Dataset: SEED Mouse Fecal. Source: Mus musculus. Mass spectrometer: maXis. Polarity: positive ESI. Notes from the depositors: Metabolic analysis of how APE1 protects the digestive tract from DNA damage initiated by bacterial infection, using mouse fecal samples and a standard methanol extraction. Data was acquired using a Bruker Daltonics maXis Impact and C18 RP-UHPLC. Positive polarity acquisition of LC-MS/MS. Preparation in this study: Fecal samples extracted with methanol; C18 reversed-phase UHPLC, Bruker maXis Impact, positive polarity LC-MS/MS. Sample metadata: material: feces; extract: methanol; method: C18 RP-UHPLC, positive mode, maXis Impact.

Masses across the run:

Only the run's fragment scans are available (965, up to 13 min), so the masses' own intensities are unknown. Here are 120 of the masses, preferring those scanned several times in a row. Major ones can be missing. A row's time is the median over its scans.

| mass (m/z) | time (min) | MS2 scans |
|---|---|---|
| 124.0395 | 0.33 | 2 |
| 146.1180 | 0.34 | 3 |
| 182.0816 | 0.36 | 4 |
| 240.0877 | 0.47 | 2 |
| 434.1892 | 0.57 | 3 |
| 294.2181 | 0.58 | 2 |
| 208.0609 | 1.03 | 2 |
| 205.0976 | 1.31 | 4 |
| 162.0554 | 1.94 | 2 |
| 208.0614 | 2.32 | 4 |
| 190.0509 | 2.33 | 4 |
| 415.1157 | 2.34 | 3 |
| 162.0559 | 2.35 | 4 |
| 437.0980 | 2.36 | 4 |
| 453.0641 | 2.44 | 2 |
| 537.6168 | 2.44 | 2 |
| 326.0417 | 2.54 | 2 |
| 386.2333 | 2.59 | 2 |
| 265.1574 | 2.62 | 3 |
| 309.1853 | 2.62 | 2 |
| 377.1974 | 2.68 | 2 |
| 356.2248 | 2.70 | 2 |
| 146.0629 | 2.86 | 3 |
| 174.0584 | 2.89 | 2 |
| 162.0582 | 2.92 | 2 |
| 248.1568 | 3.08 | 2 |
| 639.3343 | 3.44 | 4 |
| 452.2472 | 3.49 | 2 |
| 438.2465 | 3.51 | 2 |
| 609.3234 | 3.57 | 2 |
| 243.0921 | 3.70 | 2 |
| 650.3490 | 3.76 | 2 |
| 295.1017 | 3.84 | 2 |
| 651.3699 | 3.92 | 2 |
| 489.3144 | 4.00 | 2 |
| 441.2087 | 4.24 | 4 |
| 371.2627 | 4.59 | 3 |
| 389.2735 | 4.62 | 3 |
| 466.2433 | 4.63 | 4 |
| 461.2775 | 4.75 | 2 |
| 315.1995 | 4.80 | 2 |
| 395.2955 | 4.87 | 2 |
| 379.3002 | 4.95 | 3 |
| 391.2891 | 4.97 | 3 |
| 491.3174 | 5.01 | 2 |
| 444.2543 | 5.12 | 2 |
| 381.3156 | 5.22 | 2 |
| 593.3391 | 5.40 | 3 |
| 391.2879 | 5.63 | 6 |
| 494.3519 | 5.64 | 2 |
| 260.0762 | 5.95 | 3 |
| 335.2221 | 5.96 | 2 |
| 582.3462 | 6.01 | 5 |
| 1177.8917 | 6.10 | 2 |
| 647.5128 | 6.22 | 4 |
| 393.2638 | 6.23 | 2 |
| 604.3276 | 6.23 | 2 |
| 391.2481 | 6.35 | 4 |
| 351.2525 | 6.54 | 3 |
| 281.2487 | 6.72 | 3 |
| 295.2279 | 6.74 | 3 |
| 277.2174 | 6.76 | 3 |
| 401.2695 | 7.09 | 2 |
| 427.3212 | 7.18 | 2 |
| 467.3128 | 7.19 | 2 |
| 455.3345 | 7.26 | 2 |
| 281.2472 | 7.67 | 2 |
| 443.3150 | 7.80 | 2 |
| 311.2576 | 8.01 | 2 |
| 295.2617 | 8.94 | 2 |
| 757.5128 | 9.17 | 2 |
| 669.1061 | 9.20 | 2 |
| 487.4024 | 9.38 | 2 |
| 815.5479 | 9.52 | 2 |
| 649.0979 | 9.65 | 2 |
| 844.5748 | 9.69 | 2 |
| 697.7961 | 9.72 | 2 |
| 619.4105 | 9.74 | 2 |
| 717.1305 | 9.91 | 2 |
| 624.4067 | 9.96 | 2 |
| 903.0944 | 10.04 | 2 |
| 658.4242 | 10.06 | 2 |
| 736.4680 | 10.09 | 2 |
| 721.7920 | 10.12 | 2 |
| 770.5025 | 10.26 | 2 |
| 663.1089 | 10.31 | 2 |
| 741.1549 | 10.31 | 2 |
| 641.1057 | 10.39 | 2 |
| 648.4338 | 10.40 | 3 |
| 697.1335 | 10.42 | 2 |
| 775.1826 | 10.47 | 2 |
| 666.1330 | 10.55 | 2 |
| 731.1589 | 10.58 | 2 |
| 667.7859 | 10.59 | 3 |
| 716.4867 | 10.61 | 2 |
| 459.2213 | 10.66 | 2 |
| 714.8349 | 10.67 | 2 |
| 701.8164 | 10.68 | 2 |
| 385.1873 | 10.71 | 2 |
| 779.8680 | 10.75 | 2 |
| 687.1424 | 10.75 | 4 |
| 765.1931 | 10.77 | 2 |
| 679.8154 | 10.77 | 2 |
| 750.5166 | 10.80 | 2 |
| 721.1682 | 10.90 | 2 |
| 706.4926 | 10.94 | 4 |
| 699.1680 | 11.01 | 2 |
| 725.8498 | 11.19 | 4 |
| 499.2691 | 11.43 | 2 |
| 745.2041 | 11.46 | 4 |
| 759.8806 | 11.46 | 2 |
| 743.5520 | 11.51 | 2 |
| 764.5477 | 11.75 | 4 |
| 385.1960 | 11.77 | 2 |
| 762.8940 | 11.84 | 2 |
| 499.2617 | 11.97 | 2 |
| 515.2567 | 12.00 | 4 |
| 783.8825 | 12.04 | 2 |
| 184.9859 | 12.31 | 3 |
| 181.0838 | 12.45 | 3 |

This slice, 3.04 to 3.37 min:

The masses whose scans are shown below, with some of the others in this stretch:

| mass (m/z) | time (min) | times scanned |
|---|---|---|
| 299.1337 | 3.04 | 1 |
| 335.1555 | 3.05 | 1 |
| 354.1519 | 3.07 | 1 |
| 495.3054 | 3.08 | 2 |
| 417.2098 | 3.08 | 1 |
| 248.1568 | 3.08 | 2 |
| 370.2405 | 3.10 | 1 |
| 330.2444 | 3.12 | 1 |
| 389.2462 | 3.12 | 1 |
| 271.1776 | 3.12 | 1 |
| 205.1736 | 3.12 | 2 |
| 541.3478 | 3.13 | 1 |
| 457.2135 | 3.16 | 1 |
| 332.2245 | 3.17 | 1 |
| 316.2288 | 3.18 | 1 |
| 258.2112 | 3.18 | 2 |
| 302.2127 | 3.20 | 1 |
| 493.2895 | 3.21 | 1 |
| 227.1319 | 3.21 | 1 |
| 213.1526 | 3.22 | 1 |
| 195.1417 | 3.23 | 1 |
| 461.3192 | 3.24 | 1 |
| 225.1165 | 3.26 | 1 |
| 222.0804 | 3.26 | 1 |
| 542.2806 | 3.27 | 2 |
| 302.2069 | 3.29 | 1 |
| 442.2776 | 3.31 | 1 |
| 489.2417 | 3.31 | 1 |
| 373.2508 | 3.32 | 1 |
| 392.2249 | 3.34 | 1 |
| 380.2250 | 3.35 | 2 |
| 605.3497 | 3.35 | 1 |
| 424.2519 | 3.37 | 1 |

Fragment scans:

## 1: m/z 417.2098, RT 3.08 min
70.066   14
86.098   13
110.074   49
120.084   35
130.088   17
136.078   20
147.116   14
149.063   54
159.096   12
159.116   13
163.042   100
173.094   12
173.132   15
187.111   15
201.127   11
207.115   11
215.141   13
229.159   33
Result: Small ions: 86.098 C5H12N+, 70.066 C4H8N+.

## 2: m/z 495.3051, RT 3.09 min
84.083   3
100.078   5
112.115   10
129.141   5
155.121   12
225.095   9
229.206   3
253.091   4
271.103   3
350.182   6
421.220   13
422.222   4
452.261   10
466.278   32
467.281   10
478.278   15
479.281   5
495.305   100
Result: Losses from the precursor: NH3 to 478.278. Small ions: 129.141 C7H17N2+, 112.115 C7H14N+, 100.078 C5H10NO+, 84.083 C5H10N+. Tentative formulas, best first: C30H43N2O2S+, score 0.41; C25H43N4O4S+, score 0.16.

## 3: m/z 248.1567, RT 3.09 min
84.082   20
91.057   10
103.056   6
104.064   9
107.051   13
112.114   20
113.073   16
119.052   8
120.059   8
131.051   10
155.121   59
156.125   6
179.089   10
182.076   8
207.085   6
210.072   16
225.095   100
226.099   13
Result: Small ions: 113.073 C5H9N2O+, 112.114 C7H14N+, 84.082 C5H10N+. Often a marker: 84.082 (lysine or pipecolate immonium); isomers are possible.

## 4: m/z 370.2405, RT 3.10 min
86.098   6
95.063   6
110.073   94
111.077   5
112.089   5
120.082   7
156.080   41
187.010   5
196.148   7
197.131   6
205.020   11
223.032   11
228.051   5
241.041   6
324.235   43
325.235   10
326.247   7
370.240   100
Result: Losses from the precursor: CH2O2 to 324.235. Small ions: 95.063 C5H7N2+, 86.098 C5H12N+.

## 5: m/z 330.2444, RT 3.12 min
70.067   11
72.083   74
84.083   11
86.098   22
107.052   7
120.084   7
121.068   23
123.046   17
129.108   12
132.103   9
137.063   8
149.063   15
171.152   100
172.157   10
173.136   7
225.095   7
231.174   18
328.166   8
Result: Small ions: 171.152 C9H19N2O+, 86.098 C5H12N+, 84.083 C5H10N+, 72.083 C4H10N+, 70.067 C4H8N+. Often a marker: 86.098 (leucine or isoleucine immonium); isomers are possible.

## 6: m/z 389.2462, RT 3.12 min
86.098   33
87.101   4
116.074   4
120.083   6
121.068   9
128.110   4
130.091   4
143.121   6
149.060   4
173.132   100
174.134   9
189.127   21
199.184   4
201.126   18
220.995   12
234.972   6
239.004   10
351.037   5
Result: Best ion formula, uncertain: C17H33N4O6+.
Fragment ions:
  86.098: C5H12N+
  120.083: C8H10N+
  173.132: C13H17+

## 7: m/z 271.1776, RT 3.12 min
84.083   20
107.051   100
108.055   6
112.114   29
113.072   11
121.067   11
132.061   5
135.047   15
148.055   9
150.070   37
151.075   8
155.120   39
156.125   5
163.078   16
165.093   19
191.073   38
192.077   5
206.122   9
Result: Small ions: 113.072 C5H9N2O+, 112.114 C7H14N+, 84.083 C5H10N+. Often a marker: 84.083 (lysine or pipecolate immonium); isomers are possible.

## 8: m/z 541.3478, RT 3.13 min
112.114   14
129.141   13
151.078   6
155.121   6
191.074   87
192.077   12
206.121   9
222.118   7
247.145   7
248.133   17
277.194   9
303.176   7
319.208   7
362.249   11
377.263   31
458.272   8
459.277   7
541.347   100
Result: Ion C30H45N4O5+, likely [M+H]+ of C30H44N4O5; structure open.
Fragment ions:
  112.114: C7H14N+
  129.141: C7H17N2+
  151.078: C9H11O2+
  155.121: C8H15N2O+
  206.121: C12H16NO2+
  247.145: C14H19N2O2+
  319.208: C23H27O+
  377.263: C25H33N2O+ (loss of C5H12N2O4)
  459.277: C28H35N4O2+
  541.347: precursor

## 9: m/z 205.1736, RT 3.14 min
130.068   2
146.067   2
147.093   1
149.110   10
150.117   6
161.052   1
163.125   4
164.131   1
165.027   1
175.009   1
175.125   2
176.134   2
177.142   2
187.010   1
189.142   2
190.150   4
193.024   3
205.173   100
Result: Losses from the precursor: C2H4 to 177.142, C4H8 to 149.110.

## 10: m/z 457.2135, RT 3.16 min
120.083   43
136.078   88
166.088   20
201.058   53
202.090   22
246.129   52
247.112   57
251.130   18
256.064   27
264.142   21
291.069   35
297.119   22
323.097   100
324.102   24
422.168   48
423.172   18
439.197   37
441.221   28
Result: Tentatively Gln-Tyr-Phe, NC(=O)CCC(N)C(=O)NC(Cc1ccc(O)cc1)C(=O)NC(Cc1ccccc1)C(=O)O or a related isomer (C23H28N4O6, [M+H]+). Likely class: Polypeptides. This scan alone may not settle the call.
Fragment ions:
  120.083: C8H10N+
  136.078: C8H10NO+
  166.088: C9H12NO2+
  202.090: C12H12NO2+
  246.129: C18H16N+
  247.112: C18H15O+
  256.064: C14H10NO4+
  264.142: C18H18NO+ (loss of C5H11N3O5)
  297.119: C12H17N4O5+ (loss of C11H12O)
  439.197: C23H27N4O5+ (loss of H2O)

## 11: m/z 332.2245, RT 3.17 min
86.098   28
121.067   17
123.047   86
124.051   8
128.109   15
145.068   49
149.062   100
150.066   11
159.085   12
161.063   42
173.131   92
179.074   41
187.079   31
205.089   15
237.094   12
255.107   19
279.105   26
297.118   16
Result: Small ions: 86.098 C5H12N+. Often a marker: 86.098 (leucine or isoleucine immonium); isomers are possible.

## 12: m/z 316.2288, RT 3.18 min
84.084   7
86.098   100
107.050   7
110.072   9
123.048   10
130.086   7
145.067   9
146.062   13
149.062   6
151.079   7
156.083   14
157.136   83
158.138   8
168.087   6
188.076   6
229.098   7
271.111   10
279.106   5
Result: Small ions: 157.136 C8H17N2O+, 86.098 C5H12N+. Often a marker: 86.098 (leucine or isoleucine immonium); isomers are possible.

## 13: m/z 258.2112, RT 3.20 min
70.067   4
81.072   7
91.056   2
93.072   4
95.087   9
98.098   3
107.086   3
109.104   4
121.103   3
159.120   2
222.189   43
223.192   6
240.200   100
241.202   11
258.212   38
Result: Losses from the precursor: H2O to 240.200, 2 H2O to 222.189. Small ions: 95.087 C7H11+.

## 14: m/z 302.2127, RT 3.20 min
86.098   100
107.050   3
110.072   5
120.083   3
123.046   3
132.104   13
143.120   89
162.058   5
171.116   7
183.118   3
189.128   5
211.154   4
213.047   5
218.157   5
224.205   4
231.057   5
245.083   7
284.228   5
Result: Best ion formula, uncertain: C14H28N3O4+.
Fragment ions:
  86.098: C5H12N+
  110.072: C5H8N3+ (loss of C9H20O4)
  132.104: C6H14NO2+ (loss of C8H14N2O2)
  143.120: C7H15N2O+ (loss of C7H13NO3)
  171.116: C13H15+
  189.128: C13H17O+

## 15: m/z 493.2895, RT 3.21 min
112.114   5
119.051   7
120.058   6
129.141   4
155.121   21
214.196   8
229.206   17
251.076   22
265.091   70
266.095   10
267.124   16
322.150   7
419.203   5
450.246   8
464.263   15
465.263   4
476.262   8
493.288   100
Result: Losses from the precursor: NH3 to 476.262. Small ions: 129.141 C7H17N2+, 112.114 C7H14N+.

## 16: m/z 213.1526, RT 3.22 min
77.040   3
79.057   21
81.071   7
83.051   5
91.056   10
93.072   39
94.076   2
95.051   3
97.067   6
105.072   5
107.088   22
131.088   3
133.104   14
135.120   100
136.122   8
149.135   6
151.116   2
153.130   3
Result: Small ions: 135.120 C10H15+, 107.088 C8H11+, 93.072 C7H9+, 81.071 C6H9+, 79.057 C6H7+.

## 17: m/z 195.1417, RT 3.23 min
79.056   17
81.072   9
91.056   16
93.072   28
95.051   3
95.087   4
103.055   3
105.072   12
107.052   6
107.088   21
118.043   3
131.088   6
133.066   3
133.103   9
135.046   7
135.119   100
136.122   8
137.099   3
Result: Losses from the precursor: C2H4O2 to 135.119. Small ions: 135.119 C10H15+, 107.088 C8H11+, 93.072 C7H9+, 81.072 C6H9+, 79.056 C6H7+.

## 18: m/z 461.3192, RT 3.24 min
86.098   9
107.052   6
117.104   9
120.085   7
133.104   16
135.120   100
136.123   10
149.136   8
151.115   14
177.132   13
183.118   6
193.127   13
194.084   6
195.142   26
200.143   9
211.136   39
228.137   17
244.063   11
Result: Small ions: 151.115 C10H15O+, 117.104 C5H13N2O+, 86.098 C5H12N+.

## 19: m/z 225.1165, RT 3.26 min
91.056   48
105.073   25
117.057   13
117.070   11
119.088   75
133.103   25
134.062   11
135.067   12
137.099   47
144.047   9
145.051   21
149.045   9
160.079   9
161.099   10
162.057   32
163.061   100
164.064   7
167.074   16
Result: Losses from the precursor: CH2O2 + H2O to 161.099.

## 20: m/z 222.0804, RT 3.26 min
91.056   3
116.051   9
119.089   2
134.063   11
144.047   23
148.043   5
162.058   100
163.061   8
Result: Ion C8H16NO4S+, likely [M+H]+ of C8H15NO4S; structure open. This scan alone may not settle the call.
Fragment ions:
  116.051: C8H6N+
  144.047: C6H10NOS+ (loss of C2H6O3)
  148.043: C5H10NO2S+ (loss of C3H6O2)
  162.058: C6H12NO2S+ (loss of C2H4O2)

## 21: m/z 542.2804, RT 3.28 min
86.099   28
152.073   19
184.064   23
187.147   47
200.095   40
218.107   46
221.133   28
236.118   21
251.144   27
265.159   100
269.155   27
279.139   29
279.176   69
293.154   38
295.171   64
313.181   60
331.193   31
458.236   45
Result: Small ions: 86.099 C5H12N+. Often a marker: 86.099 (leucine or isoleucine immonium); isomers are possible.

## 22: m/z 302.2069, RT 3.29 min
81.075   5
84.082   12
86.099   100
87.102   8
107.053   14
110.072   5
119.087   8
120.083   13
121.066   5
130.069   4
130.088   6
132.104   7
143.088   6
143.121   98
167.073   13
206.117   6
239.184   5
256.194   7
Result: Ion C14H28N3O4+, likely [M+H]+ of C14H27N3O4; structure open. This scan alone may not settle the call.
Fragment ions:
  84.082: C5H10N+
  86.099: C5H12N+
  110.072: C5H8N3+ (loss of C9H20O4)
  119.087: C9H11+
  120.083: C8H10N+
  121.066: C8H9O+
  130.088: C6H12NO2+ (loss of C8H16N2O2)
  132.104: C6H14NO2+ (loss of C8H14N2O2)
  143.088: C11H11+

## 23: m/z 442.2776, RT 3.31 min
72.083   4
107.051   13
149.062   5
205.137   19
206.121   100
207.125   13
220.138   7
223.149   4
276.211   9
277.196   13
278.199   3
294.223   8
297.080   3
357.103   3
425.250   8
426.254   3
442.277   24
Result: Ion C25H36N3O4+, likely [M+H]+ of C25H35N3O4; structure open. Likely class: Phenols.
Fragment ions:
  72.083: C4H10N+
  107.051: C7H7O+
  149.062: C9H9O2+
  206.121: C12H16NO2+
  276.211: C16H26N3O+ (loss of C9H10O3)
  277.196: C21H25+ (loss of C4H11N3O4)
  425.250: C25H33N2O4+ (loss of NH3)
  442.277: precursor
Ranked candidates for C25H35N3O4 [M+H]+:
  NCCCCN(CCCNC(=O)CCc1ccc(O)cc1)C(=O)CCc1ccc(O)cc1 (in silico) 11%
  O=C(CCc1ccc(O)cc1)NCCCCNCCCNC(=O)CCc1ccc(O)cc1 (in silico) 5%
  other 84%

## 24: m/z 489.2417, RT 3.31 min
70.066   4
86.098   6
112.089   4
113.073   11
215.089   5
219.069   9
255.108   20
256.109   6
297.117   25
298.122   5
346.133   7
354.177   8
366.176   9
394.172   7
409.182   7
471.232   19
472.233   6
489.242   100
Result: Losses from the precursor: H2O to 471.232. Small ions: 113.073 C5H9N2O+, 86.098 C5H12N+, 70.066 C4H8N+. Often a marker: 86.098 (leucine or isoleucine immonium), 70.066 (proline immonium); isomers are possible. Tentative formulas, best first: C29H33N2O5+, score 0.19.

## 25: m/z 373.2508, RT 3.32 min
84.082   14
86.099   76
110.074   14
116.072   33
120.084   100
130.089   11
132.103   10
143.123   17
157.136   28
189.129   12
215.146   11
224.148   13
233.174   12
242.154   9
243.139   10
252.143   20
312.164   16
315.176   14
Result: Ion C17H33N4O5+, likely [M+H]+ of C17H32N4O5; structure open. This scan alone may not settle the call.
Fragment ions:
  84.082: C5H10N+
  86.099: C5H12N+
  116.072: C5H10NO2+
  130.089: C6H12NO2+
  132.103: C6H14NO2+
  189.129: C13H17O+
  215.146: C15H19O+
  224.148: C9H22NO5+ (loss of C8H11N3)
  233.174: C12H25O4+ (loss of C5H8N4O)

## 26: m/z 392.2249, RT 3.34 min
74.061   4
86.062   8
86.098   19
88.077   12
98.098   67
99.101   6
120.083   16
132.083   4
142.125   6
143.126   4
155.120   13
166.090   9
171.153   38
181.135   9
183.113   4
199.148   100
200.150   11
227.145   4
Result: Small ions: 98.098 C6H12N+, 88.077 C4H10NO+, 86.098 C5H12N+, 86.062 C4H8NO+. Often a marker: 86.098 (leucine or isoleucine immonium); isomers are possible.

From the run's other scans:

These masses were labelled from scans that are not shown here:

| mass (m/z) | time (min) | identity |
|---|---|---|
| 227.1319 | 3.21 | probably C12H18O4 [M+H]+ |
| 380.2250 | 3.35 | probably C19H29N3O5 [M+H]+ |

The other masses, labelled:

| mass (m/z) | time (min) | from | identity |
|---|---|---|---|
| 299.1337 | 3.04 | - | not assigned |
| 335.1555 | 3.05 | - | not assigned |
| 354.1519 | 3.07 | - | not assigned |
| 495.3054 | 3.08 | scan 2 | not assigned |
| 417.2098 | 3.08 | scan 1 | not assigned |
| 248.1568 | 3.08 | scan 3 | not assigned |
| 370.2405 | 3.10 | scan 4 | not assigned |
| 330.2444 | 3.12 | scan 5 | not assigned |
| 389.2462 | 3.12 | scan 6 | tentatively C17H33N4O6+ |
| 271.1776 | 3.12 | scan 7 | not assigned |
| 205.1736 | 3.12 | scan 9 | not assigned |
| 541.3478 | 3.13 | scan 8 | probably C30H44N4O5 [M+H]+ |
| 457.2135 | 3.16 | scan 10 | tentatively Gln-Tyr-Phe or an isomer, C23H28N4O6 [M+H]+ |
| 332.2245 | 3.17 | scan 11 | not assigned |
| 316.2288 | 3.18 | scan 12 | not assigned |
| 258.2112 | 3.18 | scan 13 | not assigned |
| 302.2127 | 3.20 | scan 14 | tentatively C14H28N3O4+ |
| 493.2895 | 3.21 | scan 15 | not assigned |
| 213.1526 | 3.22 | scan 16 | not assigned |
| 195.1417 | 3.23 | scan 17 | not assigned |
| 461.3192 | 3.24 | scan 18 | not assigned |
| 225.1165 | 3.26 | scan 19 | not assigned |
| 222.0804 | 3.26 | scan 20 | probably C8H15NO4S [M+H]+ |
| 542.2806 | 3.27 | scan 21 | not assigned |
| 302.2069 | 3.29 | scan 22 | probably C14H27N3O4 [M+H]+ |
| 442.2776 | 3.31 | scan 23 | probably C25H35N3O4 [M+H]+ |
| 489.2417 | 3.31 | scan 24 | not assigned |
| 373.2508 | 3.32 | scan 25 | probably C17H32N4O5 [M+H]+ |
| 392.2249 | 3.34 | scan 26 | not assigned |
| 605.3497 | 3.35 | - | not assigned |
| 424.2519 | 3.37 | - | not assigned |